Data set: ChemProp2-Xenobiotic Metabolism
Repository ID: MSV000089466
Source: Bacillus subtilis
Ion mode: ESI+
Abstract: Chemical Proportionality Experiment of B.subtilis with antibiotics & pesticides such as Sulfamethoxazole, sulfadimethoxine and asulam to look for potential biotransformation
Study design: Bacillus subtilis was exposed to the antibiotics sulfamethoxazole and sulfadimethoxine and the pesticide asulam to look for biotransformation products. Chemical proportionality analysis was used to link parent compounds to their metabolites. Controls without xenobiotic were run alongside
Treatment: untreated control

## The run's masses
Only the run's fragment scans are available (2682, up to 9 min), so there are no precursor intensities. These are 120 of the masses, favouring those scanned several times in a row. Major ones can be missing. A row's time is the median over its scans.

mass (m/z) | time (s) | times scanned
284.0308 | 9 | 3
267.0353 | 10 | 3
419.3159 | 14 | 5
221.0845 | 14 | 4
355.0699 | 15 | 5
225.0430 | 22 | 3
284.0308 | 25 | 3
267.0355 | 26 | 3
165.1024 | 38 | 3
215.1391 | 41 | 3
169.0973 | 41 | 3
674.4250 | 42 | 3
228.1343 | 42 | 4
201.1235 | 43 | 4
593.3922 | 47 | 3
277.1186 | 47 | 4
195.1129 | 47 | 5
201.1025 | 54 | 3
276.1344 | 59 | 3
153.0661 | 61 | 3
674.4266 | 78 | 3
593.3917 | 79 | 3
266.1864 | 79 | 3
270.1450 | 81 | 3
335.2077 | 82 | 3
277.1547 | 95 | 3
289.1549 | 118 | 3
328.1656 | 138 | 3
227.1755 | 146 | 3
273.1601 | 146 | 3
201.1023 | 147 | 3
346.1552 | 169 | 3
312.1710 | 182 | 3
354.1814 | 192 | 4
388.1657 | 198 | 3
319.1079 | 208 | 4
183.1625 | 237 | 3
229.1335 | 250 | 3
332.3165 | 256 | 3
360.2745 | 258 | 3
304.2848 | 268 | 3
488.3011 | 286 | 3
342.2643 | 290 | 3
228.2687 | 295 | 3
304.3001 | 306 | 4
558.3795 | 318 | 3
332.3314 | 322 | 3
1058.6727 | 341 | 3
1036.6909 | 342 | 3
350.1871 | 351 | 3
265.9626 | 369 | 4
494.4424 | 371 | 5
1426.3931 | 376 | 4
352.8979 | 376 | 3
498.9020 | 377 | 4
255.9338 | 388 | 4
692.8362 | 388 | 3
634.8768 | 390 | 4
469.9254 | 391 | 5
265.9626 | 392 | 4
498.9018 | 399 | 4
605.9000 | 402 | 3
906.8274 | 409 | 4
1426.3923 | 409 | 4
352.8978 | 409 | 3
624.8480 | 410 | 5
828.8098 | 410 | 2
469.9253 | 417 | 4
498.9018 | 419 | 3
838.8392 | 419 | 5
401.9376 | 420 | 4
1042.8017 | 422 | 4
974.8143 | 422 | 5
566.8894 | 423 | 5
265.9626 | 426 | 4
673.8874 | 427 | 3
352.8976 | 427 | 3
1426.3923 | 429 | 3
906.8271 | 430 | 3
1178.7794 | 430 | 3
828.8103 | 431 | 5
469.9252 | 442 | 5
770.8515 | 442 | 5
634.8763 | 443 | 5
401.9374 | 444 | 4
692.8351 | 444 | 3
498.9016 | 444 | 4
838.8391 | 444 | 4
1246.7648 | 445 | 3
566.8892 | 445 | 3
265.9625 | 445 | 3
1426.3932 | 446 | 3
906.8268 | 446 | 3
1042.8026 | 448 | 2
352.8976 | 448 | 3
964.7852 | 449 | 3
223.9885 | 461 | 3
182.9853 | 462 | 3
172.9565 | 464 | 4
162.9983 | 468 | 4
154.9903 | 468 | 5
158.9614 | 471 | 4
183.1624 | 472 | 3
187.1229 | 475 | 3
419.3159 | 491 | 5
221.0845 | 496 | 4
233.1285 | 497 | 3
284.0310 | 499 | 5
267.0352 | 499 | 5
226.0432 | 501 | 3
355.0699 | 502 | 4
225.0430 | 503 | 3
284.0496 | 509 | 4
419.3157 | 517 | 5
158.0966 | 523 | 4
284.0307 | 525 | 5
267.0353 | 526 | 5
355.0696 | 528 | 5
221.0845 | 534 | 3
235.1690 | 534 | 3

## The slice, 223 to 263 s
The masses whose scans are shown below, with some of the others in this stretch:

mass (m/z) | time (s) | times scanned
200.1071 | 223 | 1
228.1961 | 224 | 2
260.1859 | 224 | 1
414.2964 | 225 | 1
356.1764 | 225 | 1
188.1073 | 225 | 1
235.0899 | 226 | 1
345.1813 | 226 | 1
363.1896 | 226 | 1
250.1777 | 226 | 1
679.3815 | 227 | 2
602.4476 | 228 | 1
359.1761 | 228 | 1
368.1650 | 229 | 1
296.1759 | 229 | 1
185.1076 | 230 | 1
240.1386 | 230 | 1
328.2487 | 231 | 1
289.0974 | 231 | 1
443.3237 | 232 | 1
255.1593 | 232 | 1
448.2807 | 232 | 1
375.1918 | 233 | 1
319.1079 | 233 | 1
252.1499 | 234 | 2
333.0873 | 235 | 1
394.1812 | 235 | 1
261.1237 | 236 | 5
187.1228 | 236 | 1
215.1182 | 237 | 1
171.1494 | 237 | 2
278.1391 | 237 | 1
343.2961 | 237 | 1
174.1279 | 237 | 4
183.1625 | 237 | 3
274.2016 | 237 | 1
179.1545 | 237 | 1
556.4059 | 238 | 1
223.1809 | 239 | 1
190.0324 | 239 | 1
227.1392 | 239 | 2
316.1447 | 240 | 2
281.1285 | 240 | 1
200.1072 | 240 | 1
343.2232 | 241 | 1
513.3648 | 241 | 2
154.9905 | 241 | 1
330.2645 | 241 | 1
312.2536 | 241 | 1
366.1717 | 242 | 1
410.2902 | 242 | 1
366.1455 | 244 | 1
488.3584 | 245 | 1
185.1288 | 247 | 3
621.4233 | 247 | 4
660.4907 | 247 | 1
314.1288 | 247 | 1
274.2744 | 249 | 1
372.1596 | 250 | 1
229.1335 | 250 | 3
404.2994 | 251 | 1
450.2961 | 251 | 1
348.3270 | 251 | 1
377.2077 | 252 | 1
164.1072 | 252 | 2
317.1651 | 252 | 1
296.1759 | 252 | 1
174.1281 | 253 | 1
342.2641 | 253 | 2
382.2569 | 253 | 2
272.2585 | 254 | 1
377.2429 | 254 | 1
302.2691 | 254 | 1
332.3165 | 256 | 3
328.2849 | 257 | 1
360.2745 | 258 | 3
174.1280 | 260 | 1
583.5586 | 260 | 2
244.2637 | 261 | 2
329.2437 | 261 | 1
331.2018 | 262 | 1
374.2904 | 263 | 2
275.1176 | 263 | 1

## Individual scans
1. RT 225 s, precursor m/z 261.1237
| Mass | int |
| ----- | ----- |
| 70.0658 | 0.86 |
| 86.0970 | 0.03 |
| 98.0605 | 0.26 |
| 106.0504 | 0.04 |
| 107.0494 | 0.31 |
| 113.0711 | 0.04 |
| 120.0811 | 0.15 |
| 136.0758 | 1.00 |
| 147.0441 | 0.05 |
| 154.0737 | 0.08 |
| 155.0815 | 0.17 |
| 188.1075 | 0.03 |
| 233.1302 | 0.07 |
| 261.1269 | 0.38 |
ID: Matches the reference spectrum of cyclo(tyrosyl-prolyl). Formula C14H16N2O3, ion [M+H]+, structure O=C1C(Cc2ccc(O)cc2)N=C(O)C2CCCN12.
Assigned peaks:
70.0658 = C4H8N+ pyrrolinium (proline/pyrrolidine immonium)
98.0605 = C5H8NO+
107.0494 = C7H7O+ hydroxybenzyl
113.0711 = C5H9N2O+
136.0758 = C8H10NO+ tyrosine immonium
147.0441 = C9H7O2+
155.0815 = C7H11N2O2+
188.1075 = C12H14NO+
261.1269 = C14H17N2O3+ precursor

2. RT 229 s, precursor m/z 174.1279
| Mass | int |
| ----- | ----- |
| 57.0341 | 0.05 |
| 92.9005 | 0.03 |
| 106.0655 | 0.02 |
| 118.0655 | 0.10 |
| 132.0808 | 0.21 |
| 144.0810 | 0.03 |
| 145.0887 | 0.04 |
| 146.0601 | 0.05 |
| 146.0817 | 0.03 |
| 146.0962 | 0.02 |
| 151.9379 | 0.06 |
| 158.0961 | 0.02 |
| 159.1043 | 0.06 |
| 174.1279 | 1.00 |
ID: [M+H]+ of C12H15N, probably 2,2,4-Trimethyl-1,2-dihydroquinoline, CC1=CC(C)(C)Nc2ccccc21.
Assigned peaks:
106.0655 = C7H8N+
118.0655 = C8H8N+
132.0808 = C9H10N+
144.0810 = C10H10N+
145.0887 = C10H11N+•
146.0962 = C10H12N+
158.0961 = C11H12N+
159.1043 = C11H13N+•
174.1279 = C12H16N+ precursor
Candidates for C12H15N [M+H]+, with the chance of each:
2,2,4-Trimethyl-1,2-dihydroquinoline, CC1=CC(C)(C)Nc2ccccc21 (0.77)
other (0.23)

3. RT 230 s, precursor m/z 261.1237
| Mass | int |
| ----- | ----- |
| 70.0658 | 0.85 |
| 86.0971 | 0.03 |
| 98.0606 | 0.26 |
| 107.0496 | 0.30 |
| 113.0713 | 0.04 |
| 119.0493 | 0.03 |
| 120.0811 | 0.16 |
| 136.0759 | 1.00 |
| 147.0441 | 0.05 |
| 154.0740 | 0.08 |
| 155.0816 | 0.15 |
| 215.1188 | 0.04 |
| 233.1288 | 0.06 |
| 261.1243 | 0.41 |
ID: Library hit: cyclo(tyrosyl-prolyl); C14H16N2O3; [M+H]+; O=C1C(Cc2ccc(O)cc2)N=C(O)C2CCCN12. Belongs to Carboxylic acids and derivatives.
Assigned peaks:
70.0658 = C4H8N+ pyrrolinium (proline/pyrrolidine immonium)
98.0606 = C5H8NO+
107.0496 = C7H7O+ hydroxybenzyl
113.0713 = C5H9N2O+
119.0493 = C8H7O+
136.0759 = C8H10NO+ tyrosine immonium
147.0441 = C9H7O2+
155.0816 = C7H11N2O2+
233.1288 = C13H17N2O2+
261.1243 = C14H17N2O3+ precursor

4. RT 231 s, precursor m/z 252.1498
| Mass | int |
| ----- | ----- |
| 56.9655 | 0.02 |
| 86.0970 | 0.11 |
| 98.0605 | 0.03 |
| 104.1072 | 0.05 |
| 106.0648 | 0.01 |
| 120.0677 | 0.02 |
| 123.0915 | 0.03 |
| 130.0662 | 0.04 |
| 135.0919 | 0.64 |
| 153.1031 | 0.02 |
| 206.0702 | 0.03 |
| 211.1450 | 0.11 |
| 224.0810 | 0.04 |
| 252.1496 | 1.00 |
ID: Composition C16H18N3+; not identified further.
Assigned peaks:
86.0970 = C5H12N+
123.0915 = C7H11N2+
130.0662 = C9H8N+
135.0919 = C8H11N2+
252.1496 = C16H18N3+ precursor

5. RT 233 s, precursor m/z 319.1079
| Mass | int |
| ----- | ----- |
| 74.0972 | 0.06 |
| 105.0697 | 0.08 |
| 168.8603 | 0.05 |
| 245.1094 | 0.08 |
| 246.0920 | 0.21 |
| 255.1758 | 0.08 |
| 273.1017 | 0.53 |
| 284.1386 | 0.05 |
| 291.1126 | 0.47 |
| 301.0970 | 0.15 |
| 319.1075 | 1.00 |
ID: Likely formula C19H14N2O3 ([M+H]+, ion C19H15N2O3+).
Assigned peaks:
105.0697 = C8H9+
246.0920 = C17H12NO+
291.1126 = C18H15N2O2+
301.0970 = C19H13N2O2+
319.1075 = C19H15N2O3+ precursor
Candidates for C19H14N2O3 [M+H]+, with the chance of each:
COc1ccccc1-c1nc(C(=O)O)cc2c1[nH]c1ccccc12 (0.10)
COc1ccc(-c2nc(C(=O)O)cc3c2[nH]c2ccccc23)cc1 (0.06)
other (0.84)

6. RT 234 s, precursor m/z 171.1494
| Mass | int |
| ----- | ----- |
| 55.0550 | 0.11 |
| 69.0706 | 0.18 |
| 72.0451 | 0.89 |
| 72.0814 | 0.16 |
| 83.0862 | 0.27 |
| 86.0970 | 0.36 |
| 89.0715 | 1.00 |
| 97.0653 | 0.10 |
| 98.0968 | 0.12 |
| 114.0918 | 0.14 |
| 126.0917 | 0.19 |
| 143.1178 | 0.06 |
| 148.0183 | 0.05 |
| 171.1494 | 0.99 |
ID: Likely formula C9H18N2O ([M+H]+, ion C9H19N2O+).
Assigned peaks:
55.0550 = C4H7+
69.0706 = C5H9+
72.0451 = C3H6NO+
72.0814 = C4H10N+
83.0862 = C6H11+
86.0970 = C5H12N+
89.0715 = C3H9N2O+
97.0653 = C6H9O+
98.0968 = C6H12N+
114.0918 = C6H12NO+
126.0917 = C7H12NO+
143.1178 = C7H15N2O+
171.1494 = C9H19N2O+ precursor
Candidates for C9H18N2O [M+H]+, with the chance of each:
3-Cyclohexyl-1,1-dimethylurea, CN(C)C(=O)NC1CCCCC1 (0.23)
other (0.77)

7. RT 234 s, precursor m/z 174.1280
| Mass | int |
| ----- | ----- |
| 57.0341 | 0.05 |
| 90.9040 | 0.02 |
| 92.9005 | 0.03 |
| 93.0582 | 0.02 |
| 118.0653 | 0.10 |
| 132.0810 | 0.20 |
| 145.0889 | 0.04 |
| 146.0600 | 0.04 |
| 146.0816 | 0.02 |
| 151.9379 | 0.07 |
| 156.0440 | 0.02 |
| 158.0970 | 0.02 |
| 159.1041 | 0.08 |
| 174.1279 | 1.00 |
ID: [M+H]+ of C12H15N, probably 2,2,4-Trimethyl-1,2-dihydroquinoline, CC1=CC(C)(C)Nc2ccccc21.
Assigned peaks:
118.0653 = C8H8N+
132.0810 = C9H10N+
145.0889 = C10H11N+•
158.0970 = C11H12N+
159.1041 = C11H13N+•
174.1279 = C12H16N+ precursor
Candidates for C12H15N [M+H]+, with the chance of each:
2,2,4-Trimethyl-1,2-dihydroquinoline, CC1=CC(C)(C)Nc2ccccc21 (0.79)
other (0.21)

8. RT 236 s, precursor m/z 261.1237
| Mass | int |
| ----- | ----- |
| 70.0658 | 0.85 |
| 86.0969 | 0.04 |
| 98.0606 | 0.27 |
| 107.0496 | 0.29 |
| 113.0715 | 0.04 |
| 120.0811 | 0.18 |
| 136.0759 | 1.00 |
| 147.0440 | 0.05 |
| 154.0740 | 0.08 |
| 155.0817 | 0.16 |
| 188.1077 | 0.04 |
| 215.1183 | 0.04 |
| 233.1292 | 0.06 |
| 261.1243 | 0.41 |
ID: Putatively cyclo(tyrosyl-prolyl) (C14H16N2O3, [M+H]+): C1CC2C(O)=NC(Cc3ccc(O)cc3)C(=O)N2C1.
Assigned peaks:
70.0658 = C4H8N+ pyrrolinium (proline/pyrrolidine immonium)
98.0606 = C5H8NO+
107.0496 = C7H7O+ hydroxybenzyl
113.0715 = C5H9N2O+
136.0759 = C8H10NO+ tyrosine immonium
147.0440 = C9H7O2+
155.0817 = C7H11N2O2+
188.1077 = C12H14NO+
233.1292 = C13H17N2O2+
261.1243 = C14H17N2O3+ precursor

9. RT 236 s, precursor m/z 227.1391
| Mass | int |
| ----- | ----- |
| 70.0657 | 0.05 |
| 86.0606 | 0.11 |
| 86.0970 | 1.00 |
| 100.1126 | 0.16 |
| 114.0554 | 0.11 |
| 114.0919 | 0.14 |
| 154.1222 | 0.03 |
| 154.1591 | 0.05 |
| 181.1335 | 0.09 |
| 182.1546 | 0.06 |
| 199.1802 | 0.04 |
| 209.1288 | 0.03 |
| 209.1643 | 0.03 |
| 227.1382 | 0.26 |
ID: Composition C11H19N2O3+; not identified further. Class: Carboxylic acids and derivatives.
Assigned peaks:
70.0657 = C4H8N+
86.0606 = C4H8NO+
86.0970 = C5H12N+
100.1126 = C6H14N+
114.0554 = C5H8NO2+
114.0919 = C6H12NO+
181.1335 = C10H17N2O+
227.1382 = C11H19N2O3+ precursor

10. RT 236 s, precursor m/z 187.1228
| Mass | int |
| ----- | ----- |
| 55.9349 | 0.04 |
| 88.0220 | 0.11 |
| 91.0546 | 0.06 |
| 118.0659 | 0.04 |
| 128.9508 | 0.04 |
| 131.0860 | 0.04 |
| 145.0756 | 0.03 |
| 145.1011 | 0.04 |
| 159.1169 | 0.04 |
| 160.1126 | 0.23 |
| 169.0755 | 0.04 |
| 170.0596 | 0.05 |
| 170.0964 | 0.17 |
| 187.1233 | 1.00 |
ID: Composition C12H15N2+; not identified further.
Assigned peaks:
91.0546 = C7H7+
118.0659 = C8H8N+
131.0860 = C10H11+
145.0756 = C9H9N2+
145.1011 = C11H13+
160.1126 = C11H14N+
170.0964 = C12H12N+
187.1233 = C12H15N2+ precursor

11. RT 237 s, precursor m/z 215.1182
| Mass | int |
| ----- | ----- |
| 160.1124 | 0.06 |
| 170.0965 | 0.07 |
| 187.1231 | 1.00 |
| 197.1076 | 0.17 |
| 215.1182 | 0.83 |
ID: Composition C13H15N2O+; not identified further.
Assigned peaks:
160.1124 = C11H14N+
170.0965 = C12H12N+
187.1231 = C12H15N2+
197.1076 = C13H13N2+
215.1182 = C13H15N2O+ precursor

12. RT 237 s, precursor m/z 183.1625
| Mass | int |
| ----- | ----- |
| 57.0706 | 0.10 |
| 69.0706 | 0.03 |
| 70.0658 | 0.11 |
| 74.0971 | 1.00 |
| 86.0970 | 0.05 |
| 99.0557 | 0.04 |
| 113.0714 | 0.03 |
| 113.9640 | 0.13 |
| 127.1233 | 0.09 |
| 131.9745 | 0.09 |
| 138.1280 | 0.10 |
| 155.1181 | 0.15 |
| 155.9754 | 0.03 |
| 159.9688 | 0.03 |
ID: Fragments with one fitting formula: 138.1280 C9H16N+, 127.1233 C7H15N2+. No formula scored well. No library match.

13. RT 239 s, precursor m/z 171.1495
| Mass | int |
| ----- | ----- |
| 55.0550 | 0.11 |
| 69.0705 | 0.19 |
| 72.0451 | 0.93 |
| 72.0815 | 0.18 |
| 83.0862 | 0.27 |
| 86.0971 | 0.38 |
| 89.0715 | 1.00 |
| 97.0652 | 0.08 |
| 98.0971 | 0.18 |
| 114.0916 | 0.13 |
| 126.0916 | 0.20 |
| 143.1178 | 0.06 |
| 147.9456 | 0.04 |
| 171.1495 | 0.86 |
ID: Likely formula C9H18N2O ([M+H]+, ion C9H19N2O+).
Assigned peaks:
55.0550 = C4H7+
69.0705 = C5H9+
72.0451 = C3H6NO+
72.0815 = C4H10N+
83.0862 = C6H11+
86.0971 = C5H12N+
89.0715 = C3H9N2O+
97.0652 = C6H9O+
98.0971 = C6H12N+
114.0916 = C6H12NO+
126.0916 = C7H12NO+
143.1178 = C7H15N2O+
171.1495 = C9H19N2O+ precursor
Candidates for C9H18N2O [M+H]+, with the chance of each:
3-Cyclohexyl-1,1-dimethylurea, CN(C)C(=O)NC1CCCCC1 (0.23)
other (0.77)

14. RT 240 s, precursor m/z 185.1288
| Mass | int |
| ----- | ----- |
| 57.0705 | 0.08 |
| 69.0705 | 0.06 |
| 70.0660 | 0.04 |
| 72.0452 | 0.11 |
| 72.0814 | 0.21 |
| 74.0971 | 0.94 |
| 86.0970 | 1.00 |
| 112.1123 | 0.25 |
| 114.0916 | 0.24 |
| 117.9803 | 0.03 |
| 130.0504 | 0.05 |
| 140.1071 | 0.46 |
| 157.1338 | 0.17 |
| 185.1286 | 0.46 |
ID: Composition C9H17N2O2+; not identified further.
Assigned peaks:
57.0705 = C4H9+
69.0705 = C5H9+
70.0660 = C4H8N+
72.0452 = C3H6NO+
72.0814 = C4H10N+
74.0971 = C4H12N+
86.0970 = C5H12N+
112.1123 = C7H14N+
114.0916 = C6H12NO+
140.1071 = C8H14NO+
157.1338 = C8H17N2O+
185.1286 = C9H17N2O2+ precursor
Candidates for C9H16N2O2 [M+H]+, with the chance of each:
3-methyl-6-(2-methylpropyl)piperazine-2,5-dione, CC(C)CC1NC(=O)C(C)NC1=O (0.16)
3-[(2S)-Butan-2-yl]-6-methylpiperazine-2,5-dione, CCC(C)C1NC(=O)C(C)NC1=O (0.08)
other (0.76)

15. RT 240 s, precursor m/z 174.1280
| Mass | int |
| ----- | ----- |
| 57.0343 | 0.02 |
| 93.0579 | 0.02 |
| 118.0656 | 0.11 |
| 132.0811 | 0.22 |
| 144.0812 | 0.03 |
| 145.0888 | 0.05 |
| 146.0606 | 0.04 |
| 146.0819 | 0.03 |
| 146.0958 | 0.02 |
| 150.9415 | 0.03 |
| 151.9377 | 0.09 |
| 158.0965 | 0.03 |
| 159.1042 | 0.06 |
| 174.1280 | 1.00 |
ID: [M+H]+ of C12H15N, probably 2,2,4-Trimethyl-1,2-dihydroquinoline, CC1=CC(C)(C)Nc2ccccc21.
Assigned peaks:
118.0656 = C8H8N+
132.0811 = C9H10N+
144.0812 = C10H10N+
145.0888 = C10H11N+•
158.0965 = C11H12N+
159.1042 = C11H13N+•
174.1280 = C12H16N+ precursor
Candidates for C12H15N [M+H]+, with the chance of each:
2,2,4-Trimethyl-1,2-dihydroquinoline, CC1=CC(C)(C)Nc2ccccc21 (0.80)
other (0.20)

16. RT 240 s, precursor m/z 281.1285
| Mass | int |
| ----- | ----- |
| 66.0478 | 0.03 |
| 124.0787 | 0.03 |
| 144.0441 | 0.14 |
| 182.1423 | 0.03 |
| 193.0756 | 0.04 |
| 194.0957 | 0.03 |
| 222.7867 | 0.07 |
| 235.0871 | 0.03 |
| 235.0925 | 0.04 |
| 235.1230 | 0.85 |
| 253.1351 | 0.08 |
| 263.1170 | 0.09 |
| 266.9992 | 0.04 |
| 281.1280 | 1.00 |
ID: Composition C17H17N2O2+; not identified further.
Assigned peaks:
144.0441 = C9H6NO+
193.0756 = C13H9N2+
235.1230 = C16H15N2+
253.1351 = C16H17N2O+
281.1280 = C17H17N2O2+ precursor

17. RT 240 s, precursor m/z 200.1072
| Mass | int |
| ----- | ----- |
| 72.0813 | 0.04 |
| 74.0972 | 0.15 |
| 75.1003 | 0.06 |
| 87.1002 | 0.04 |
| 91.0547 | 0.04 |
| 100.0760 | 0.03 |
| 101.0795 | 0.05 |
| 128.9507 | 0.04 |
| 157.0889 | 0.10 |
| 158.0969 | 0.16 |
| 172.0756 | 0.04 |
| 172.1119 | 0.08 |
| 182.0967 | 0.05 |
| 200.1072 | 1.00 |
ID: Composition C13H14NO+; not identified further.

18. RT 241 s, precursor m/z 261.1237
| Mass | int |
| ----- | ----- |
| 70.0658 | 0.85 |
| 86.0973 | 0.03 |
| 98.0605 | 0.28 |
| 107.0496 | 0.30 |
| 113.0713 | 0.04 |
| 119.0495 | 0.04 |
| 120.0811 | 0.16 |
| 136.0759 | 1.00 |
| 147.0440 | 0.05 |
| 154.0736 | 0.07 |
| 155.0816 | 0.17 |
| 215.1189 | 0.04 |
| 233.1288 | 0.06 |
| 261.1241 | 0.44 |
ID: C14H16N2O3, seen as [M+H]+. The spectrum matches cyclo(tyrosyl-prolyl), O=C1C(Cc2ccc(O)cc2)N=C(O)C2CCCN12 (MSI level 2).
Assigned peaks:
70.0658 = C4H8N+ pyrrolinium (proline/pyrrolidine immonium)
98.0605 = C5H8NO+
107.0496 = C7H7O+ hydroxybenzyl
113.0713 = C5H9N2O+
119.0495 = C8H7O+
136.0759 = C8H10NO+ tyrosine immonium
147.0440 = C9H7O2+
155.0816 = C7H11N2O2+
233.1288 = C13H17N2O2+
261.1241 = C14H17N2O3+ precursor

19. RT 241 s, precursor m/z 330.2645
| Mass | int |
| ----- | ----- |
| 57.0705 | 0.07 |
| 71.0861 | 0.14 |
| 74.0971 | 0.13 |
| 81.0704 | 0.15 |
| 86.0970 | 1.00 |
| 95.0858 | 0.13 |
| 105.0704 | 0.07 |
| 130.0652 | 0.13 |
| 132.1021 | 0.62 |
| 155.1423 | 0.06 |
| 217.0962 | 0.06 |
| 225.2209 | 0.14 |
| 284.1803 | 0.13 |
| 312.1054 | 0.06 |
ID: Likely formula C18H35NO4 ([M+H]+, ion C18H36NO4+). Class: Carboxylic acids and derivatives.
Assigned peaks:
57.0705 = C4H9+
71.0861 = C5H11+
74.0971 = C4H12N+
81.0704 = C6H9+
86.0970 = C5H12N+
95.0858 = C7H11+
105.0704 = C8H9+
130.0652 = C9H8N+
132.1021 = C6H14NO2+
225.2209 = C15H29O+
Candidates for C18H35NO4 [M+H]+, with the chance of each:
2-(12-hydroxydodecanoylamino)-4-methylpentanoic acid, CC(C)CC(NC(=O)CCCCCCCCCCCO)C(=O)O (0.11)
Ser-C15:0, CCCCCCCCCCCCCCC(=O)NC(CO)C(=O)O (in silico) (0.03)
other (0.86)

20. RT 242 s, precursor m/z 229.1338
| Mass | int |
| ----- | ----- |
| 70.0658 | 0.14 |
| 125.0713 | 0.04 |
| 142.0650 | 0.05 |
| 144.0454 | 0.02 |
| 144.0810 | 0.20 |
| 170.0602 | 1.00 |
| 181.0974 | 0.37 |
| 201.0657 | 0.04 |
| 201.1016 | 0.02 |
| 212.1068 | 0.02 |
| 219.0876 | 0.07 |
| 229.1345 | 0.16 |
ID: Likely formula C14H16N2O ([M+H]+, ion C14H17N2O+).
Assigned peaks:
70.0658 = C4H8N+
125.0713 = C6H9N2O+
142.0650 = C10H8N+
144.0810 = C10H10N+
170.0602 = C11H8NO+
229.1345 = C14H17N2O+ precursor
Candidates for C14H16N2O [M+H]+, with the chance of each:
3-(1H-indol-3-yl)-N-propan-2-ylprop-2-enamide, CC(C)NC(=O)C=Cc1c[nH]c2ccccc12 (0.08)
CCCNC(=O)C=Cc1c[nH]c2ccccc12 (in silico) (0.05)
other (0.87)

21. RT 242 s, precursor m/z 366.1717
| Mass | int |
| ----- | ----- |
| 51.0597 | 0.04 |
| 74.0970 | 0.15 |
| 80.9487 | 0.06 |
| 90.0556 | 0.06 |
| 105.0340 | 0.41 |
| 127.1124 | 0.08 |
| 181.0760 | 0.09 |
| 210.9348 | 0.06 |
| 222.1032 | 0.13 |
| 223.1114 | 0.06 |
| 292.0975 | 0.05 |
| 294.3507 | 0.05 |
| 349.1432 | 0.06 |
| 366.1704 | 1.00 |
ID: Ion formula probably C22H24NO4+.
Assigned peaks:
74.0970 = C4H12N+
90.0556 = C3H8NO2+
105.0340 = C7H5O+
127.1124 = C8H15O+
223.1114 = C16H15O+
292.0975 = C18H14NO3+
349.1432 = C22H21O4+
366.1704 = C22H24NO4+ precursor

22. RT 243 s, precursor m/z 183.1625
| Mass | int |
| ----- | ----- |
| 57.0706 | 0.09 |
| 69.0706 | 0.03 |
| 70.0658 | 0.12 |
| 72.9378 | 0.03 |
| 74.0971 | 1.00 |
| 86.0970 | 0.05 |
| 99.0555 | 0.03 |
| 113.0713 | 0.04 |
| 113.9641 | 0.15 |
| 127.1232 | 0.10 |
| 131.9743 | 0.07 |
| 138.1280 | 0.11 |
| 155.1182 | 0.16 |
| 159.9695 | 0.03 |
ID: Fragments with one fitting formula: 138.1280 C9H16N+, 127.1232 C7H15N2+, 86.0970 C5H12N+. No formula scored well. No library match.

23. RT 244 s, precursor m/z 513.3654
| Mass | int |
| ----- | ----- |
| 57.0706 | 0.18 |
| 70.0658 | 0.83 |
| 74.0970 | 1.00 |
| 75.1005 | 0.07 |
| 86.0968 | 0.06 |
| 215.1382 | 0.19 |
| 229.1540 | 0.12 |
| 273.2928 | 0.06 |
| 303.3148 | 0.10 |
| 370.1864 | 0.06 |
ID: Fragments with one fitting formula: 86.0968 C5H12N+, 74.0970 C4H12N+. No formula scored well. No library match.

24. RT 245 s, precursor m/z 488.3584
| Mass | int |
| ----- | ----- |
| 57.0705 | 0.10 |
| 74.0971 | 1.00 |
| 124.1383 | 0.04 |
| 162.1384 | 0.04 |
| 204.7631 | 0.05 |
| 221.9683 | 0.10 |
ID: Fragments with one fitting formula: 74.0971 C4H12N+. Ranked ion formulas (unconfirmed): C26H50NO7+ 0.32. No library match.

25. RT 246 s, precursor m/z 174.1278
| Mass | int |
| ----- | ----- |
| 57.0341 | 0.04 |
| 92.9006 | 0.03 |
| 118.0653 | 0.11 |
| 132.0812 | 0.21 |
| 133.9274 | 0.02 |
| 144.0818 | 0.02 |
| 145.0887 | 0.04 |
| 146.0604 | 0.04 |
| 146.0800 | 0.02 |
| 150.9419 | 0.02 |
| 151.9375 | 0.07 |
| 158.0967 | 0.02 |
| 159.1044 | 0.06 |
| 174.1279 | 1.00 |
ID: [M+H]+ of C12H15N, probably 2,2,4-Trimethyl-1,2-dihydroquinoline, CC1=CC(C)(C)Nc2ccccc21.
Assigned peaks:
118.0653 = C8H8N+
132.0812 = C9H10N+
144.0818 = C10H10N+
145.0887 = C10H11N+•
158.0967 = C11H12N+
159.1044 = C11H13N+•
174.1279 = C12H16N+ precursor
Candidates for C12H15N [M+H]+, with the chance of each:
2,2,4-Trimethyl-1,2-dihydroquinoline, CC1=CC(C)(C)Nc2ccccc21 (0.80)
other (0.20)

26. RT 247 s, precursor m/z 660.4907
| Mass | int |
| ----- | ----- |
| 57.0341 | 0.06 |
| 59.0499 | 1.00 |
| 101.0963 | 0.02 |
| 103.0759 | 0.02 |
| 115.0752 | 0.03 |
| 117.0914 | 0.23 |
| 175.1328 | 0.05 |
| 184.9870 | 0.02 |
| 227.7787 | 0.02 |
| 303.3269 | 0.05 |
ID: Ion formula probably C32H70NO12+.
Assigned peaks:
57.0341 = C3H5O+
59.0499 = C3H7O+
117.0914 = C6H13O2+
175.1328 = C9H19O3+
Candidates for C32H66O12 [M+NH4]+, with the chance of each:
CC(O)COC(C)COC(C)COC(C)COC(C)COC(C)COC(C)COC(C)COC(C)COC(C)COCCO (in silico) (0.10)
CCOCC(O)COC(C)COC(C)COC(C)COC(C)COC(C)COC(C)COC(C)COC(C)COC(C)CO (0.08)
CC(CO)OCC(C)OCC(C)OCC(C)OCC(C)OCC(C)OCC(C)OCC(C)OCC(C)OCC(C)OCCO (in silico) (0.04)
other (0.78)

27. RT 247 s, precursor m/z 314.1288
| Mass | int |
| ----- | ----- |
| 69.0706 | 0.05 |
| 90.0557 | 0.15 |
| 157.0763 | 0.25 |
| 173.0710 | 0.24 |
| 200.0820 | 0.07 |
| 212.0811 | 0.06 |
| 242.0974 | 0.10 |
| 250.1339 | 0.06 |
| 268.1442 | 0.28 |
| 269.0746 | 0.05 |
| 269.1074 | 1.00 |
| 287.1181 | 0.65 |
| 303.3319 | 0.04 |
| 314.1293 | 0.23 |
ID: Likely formula C20H15N3O ([M+H]+, ion C20H16N3O+). A better scan would help confirm this.
Assigned peaks:
157.0763 = C10H9N2+
173.0710 = C10H9N2O+
200.0820 = C11H10N3O+
242.0974 = C18H12N+
269.1074 = C19H13N2+
287.1181 = C19H15N2O+
314.1293 = C20H16N3O+ precursor

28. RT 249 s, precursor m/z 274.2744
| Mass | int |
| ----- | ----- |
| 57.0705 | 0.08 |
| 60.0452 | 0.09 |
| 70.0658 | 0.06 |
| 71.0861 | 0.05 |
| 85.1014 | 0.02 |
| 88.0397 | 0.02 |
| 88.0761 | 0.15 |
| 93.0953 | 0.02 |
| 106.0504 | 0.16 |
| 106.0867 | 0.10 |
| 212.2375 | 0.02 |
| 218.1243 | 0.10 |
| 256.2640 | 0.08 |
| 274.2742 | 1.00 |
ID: Composition C16H36NO2+; not identified further. Class: Fatty Acyls.
Assigned peaks:
57.0705 = C4H9+
71.0861 = C5H11+
85.1014 = C6H13+
212.2375 = C14H30N+
256.2640 = C16H34NO+
274.2742 = C16H36NO2+ precursor

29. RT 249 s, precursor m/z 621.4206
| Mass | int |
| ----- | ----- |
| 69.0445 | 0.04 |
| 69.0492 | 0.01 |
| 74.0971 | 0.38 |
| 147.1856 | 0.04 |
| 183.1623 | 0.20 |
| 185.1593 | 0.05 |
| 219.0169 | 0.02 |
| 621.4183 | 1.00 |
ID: Ion formula probably C30H62NaO11+. Another ion of the same compound would help confirm this.

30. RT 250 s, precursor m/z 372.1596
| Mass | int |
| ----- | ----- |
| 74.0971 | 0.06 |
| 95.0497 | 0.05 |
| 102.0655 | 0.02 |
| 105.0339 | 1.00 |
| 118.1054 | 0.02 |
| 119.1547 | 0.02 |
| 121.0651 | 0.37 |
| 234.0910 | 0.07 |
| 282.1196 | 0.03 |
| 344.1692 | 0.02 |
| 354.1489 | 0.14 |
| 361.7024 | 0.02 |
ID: Likely formula C24H21NO3 ([M+H]+, ion C24H22NO3+).
Assigned peaks:
74.0971 = C4H12N+
95.0497 = C6H7O+
105.0339 = C7H5O+
121.0651 = C8H9O+
234.0910 = C16H12NO+
354.1489 = C24H20NO2+
Candidates for C24H21NO3 [M+H]+, with the chance of each:
3-hydroxy-3-phenacyl-1-(2-phenylethyl)indol-2-one, O=C(CC1(O)C(=O)N(CCc2ccccc2)c2ccccc21)c1ccccc1 (0.19)
3-hydroxy-1-[(4-methylphenyl)methyl]-3-phenacylindol-2-one, Cc1ccc(CN2C(=O)C(O)(CC(=O)c3ccccc3)c3ccccc32)cc1 (0.04)
O=C(C(C=NCCc1ccc(O)cc1)=C(O)c1ccccc1)c1ccccc1 (0.03)
other (0.74)

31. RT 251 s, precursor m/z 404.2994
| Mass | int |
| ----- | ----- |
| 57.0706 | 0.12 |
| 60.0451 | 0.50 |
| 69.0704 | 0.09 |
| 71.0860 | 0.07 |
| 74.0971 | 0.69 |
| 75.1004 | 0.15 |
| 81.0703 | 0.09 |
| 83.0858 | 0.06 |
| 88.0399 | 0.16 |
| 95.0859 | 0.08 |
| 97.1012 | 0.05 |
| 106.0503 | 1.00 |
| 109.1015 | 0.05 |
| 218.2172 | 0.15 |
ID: [M+H]+ of C21H41NO6; a weak lead is 2-(9,10-dihydroxyoctadecanoylamino)-3-hydroxypropanoic acid, CCCCCCCCC(O)C(O)CCCCCCCC(=O)NC(CO)C(=O)O or something close to it.
Assigned peaks:
57.0706 = C4H9+
60.0451 = C2H6NO+
69.0704 = C5H9+
71.0860 = C5H11+
74.0971 = C4H12N+
81.0703 = C6H9+
83.0858 = C6H11+
88.0399 = C3H6NO2+
95.0859 = C7H11+
97.1012 = C7H13+
106.0503 = C3H8NO3+
109.1015 = C8H13+

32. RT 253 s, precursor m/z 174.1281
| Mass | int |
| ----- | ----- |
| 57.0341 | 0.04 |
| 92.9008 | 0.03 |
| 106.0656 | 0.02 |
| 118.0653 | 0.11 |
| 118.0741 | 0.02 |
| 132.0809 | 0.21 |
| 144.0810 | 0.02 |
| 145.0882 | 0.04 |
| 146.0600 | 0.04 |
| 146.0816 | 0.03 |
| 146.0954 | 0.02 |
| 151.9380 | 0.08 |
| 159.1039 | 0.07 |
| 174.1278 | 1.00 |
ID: [M+H]+ of C12H15N, probably 2,2,4-Trimethyl-1,2-dihydroquinoline, CC1=CC(C)(C)Nc2ccccc21.
Assigned peaks:
106.0656 = C7H8N+
118.0653 = C8H8N+
132.0809 = C9H10N+
144.0810 = C10H10N+
145.0882 = C10H11N+•
159.1039 = C11H13N+•
174.1278 = C12H16N+ precursor
Candidates for C12H15N [M+H]+, with the chance of each:
2,2,4-Trimethyl-1,2-dihydroquinoline, CC1=CC(C)(C)Nc2ccccc21 (0.79)
other (0.21)

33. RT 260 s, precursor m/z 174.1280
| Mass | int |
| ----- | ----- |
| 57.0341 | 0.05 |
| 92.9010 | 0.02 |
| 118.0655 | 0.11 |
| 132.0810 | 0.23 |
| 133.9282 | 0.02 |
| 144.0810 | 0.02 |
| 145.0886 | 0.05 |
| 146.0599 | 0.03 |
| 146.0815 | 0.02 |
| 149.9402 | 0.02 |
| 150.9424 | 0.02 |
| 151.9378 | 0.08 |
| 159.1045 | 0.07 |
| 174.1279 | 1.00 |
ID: [M+H]+ of C12H15N, probably 2,2,4-Trimethyl-1,2-dihydroquinoline, CC1=CC(C)(C)Nc2ccccc21.
Assigned peaks:
118.0655 = C8H8N+
132.0810 = C9H10N+
144.0810 = C10H10N+
145.0886 = C10H11N+•
159.1045 = C11H13N+•
174.1279 = C12H16N+ precursor
Candidates for C12H15N [M+H]+, with the chance of each:
2,2,4-Trimethyl-1,2-dihydroquinoline, CC1=CC(C)(C)Nc2ccccc21 (0.80)
other (0.20)

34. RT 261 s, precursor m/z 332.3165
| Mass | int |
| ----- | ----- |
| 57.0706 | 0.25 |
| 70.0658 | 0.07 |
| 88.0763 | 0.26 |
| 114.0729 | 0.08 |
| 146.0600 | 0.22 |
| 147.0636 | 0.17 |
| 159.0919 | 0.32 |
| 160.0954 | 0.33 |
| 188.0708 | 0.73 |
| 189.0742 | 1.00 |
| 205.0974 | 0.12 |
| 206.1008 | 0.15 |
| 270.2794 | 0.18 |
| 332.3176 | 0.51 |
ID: Composition C19H42NO3+; not identified further. A better scan would help confirm this. Much of the strong signal is not assigned to this ion.

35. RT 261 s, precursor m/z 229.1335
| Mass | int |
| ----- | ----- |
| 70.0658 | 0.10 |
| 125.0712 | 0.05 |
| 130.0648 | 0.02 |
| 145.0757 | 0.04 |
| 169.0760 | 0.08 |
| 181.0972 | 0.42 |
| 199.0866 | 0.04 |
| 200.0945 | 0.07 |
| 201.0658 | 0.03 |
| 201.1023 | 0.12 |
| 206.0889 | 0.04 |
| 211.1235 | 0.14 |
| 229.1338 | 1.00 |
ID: Ion formula probably C14H17N2O+.
Assigned peaks:
70.0658 = C4H8N+
125.0712 = C6H9N2O+
130.0648 = C9H8N+
145.0757 = C9H9N2+
169.0760 = C11H9N2+
199.0866 = C12H11N2O+
200.0945 = C12H12N2O+•
201.1023 = C12H13N2O+
211.1235 = C14H15N2+
229.1338 = C14H17N2O+ precursor

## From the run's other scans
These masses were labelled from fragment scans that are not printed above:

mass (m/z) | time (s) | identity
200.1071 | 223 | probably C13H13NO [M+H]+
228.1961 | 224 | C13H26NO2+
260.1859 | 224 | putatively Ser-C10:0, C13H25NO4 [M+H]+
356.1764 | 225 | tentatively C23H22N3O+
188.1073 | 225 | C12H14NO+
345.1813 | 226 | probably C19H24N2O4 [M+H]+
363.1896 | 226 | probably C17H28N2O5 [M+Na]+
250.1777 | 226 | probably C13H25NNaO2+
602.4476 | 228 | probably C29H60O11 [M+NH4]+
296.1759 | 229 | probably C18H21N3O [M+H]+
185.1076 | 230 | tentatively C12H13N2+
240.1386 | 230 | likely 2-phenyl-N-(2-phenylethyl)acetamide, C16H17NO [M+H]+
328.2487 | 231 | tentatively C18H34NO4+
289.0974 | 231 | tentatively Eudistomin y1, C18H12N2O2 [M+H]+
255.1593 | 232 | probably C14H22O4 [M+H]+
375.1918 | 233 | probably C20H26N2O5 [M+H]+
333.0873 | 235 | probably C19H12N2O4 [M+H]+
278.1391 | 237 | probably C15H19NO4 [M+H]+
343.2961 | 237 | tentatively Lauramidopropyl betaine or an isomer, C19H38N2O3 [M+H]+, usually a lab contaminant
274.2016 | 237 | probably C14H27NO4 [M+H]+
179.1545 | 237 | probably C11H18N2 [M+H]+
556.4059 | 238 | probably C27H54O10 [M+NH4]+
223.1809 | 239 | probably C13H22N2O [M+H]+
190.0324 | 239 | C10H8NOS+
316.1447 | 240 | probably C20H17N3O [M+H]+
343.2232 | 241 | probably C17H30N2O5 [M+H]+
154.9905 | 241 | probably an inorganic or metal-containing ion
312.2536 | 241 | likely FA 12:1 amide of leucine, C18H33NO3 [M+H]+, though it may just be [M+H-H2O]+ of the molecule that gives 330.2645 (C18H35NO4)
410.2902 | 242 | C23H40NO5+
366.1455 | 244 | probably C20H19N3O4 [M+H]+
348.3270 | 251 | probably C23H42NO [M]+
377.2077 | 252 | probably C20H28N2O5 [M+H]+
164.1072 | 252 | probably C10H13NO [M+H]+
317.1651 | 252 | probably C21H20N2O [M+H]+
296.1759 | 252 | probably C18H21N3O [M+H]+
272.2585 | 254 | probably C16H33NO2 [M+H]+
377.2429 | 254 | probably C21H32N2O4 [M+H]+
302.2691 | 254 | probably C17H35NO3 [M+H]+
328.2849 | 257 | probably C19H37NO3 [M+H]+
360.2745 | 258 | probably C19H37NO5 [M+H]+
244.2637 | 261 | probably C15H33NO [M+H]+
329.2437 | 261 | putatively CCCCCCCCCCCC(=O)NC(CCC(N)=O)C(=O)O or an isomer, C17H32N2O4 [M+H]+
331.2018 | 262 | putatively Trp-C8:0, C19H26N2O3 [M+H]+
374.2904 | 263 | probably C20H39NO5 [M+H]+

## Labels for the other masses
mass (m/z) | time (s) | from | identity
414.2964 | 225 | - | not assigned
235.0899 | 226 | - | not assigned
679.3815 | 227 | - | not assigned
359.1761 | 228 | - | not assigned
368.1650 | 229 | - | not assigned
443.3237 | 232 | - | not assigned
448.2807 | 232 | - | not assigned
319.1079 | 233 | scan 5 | probably C19H14N2O3 [M+H]+
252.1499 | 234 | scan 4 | C16H18N3+
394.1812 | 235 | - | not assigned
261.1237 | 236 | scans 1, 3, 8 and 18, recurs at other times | putatively cyclo(tyrosyl-prolyl), C14H16N2O3 [M+H]+ (perhaps background, or a peak's tail)
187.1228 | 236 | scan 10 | C12H15N2+
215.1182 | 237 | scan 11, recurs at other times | C13H15N2O+ (perhaps background, or a peak's tail)
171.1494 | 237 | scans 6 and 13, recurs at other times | probably C9H18N2O [M+H]+ (perhaps background, or a peak's tail)
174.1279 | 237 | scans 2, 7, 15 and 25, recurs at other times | likely 2,2,4-Trimethyl-1,2-dihydroquinoline, C12H15N [M+H]+, usually a lab contaminant (perhaps background, or a peak's tail)
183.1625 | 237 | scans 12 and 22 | not assigned
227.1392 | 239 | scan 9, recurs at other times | C11H19N2O3+ (perhaps background, or a peak's tail)
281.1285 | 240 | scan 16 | C17H17N2O2+
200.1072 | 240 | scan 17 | probably C13H14NO+
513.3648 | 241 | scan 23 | not assigned
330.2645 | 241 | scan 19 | probably C18H35NO4 [M+H]+
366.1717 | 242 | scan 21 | tentatively C22H24NO4+
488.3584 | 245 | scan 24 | not assigned
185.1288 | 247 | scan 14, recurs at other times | C9H17N2O2+ (perhaps background, or a peak's tail)
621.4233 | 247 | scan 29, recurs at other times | tentatively C30H62NaO11+ (perhaps background, or a peak's tail)
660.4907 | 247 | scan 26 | tentatively C32H70NO12+
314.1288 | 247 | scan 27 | probably C20H15N3O [M+H]+
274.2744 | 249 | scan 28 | C16H36NO2+
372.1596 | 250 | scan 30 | probably C24H21NO3 [M+H]+
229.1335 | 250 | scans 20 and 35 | probably C14H16N2O [M+H]+
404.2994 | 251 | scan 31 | tentatively 2-(9,10-dihydroxyoctadecanoylamino)-3-hydroxypropanoic acid or an isomer, C21H41NO6 [M+H]+
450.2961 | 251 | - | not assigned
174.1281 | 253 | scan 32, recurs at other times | likely 2,2,4-Trimethyl-1,2-dihydroquinoline, C12H15N [M+H]+, usually a lab contaminant (perhaps background, or a peak's tail)
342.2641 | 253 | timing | probably [M+H-H2O]+ of the molecule that gives 360.2745 (C19H37NO5)
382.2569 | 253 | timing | probably [M+Na]+ of the molecule that gives 360.2745 (C19H37NO5)
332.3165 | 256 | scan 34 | probably C19H42NO3+ (the spectrum may be mixed)
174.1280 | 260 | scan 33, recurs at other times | likely 2,2,4-Trimethyl-1,2-dihydroquinoline, C12H15N [M+H]+, usually a lab contaminant (perhaps background, or a peak's tail)
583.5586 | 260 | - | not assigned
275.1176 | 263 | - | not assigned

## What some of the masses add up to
- At 258 s, 3 masses probably come from one molecule, C19H37NO5: 360.2745 [M+H]+, 382.2569 [M+Na]+ and 342.2641 [M+H-H2O]+.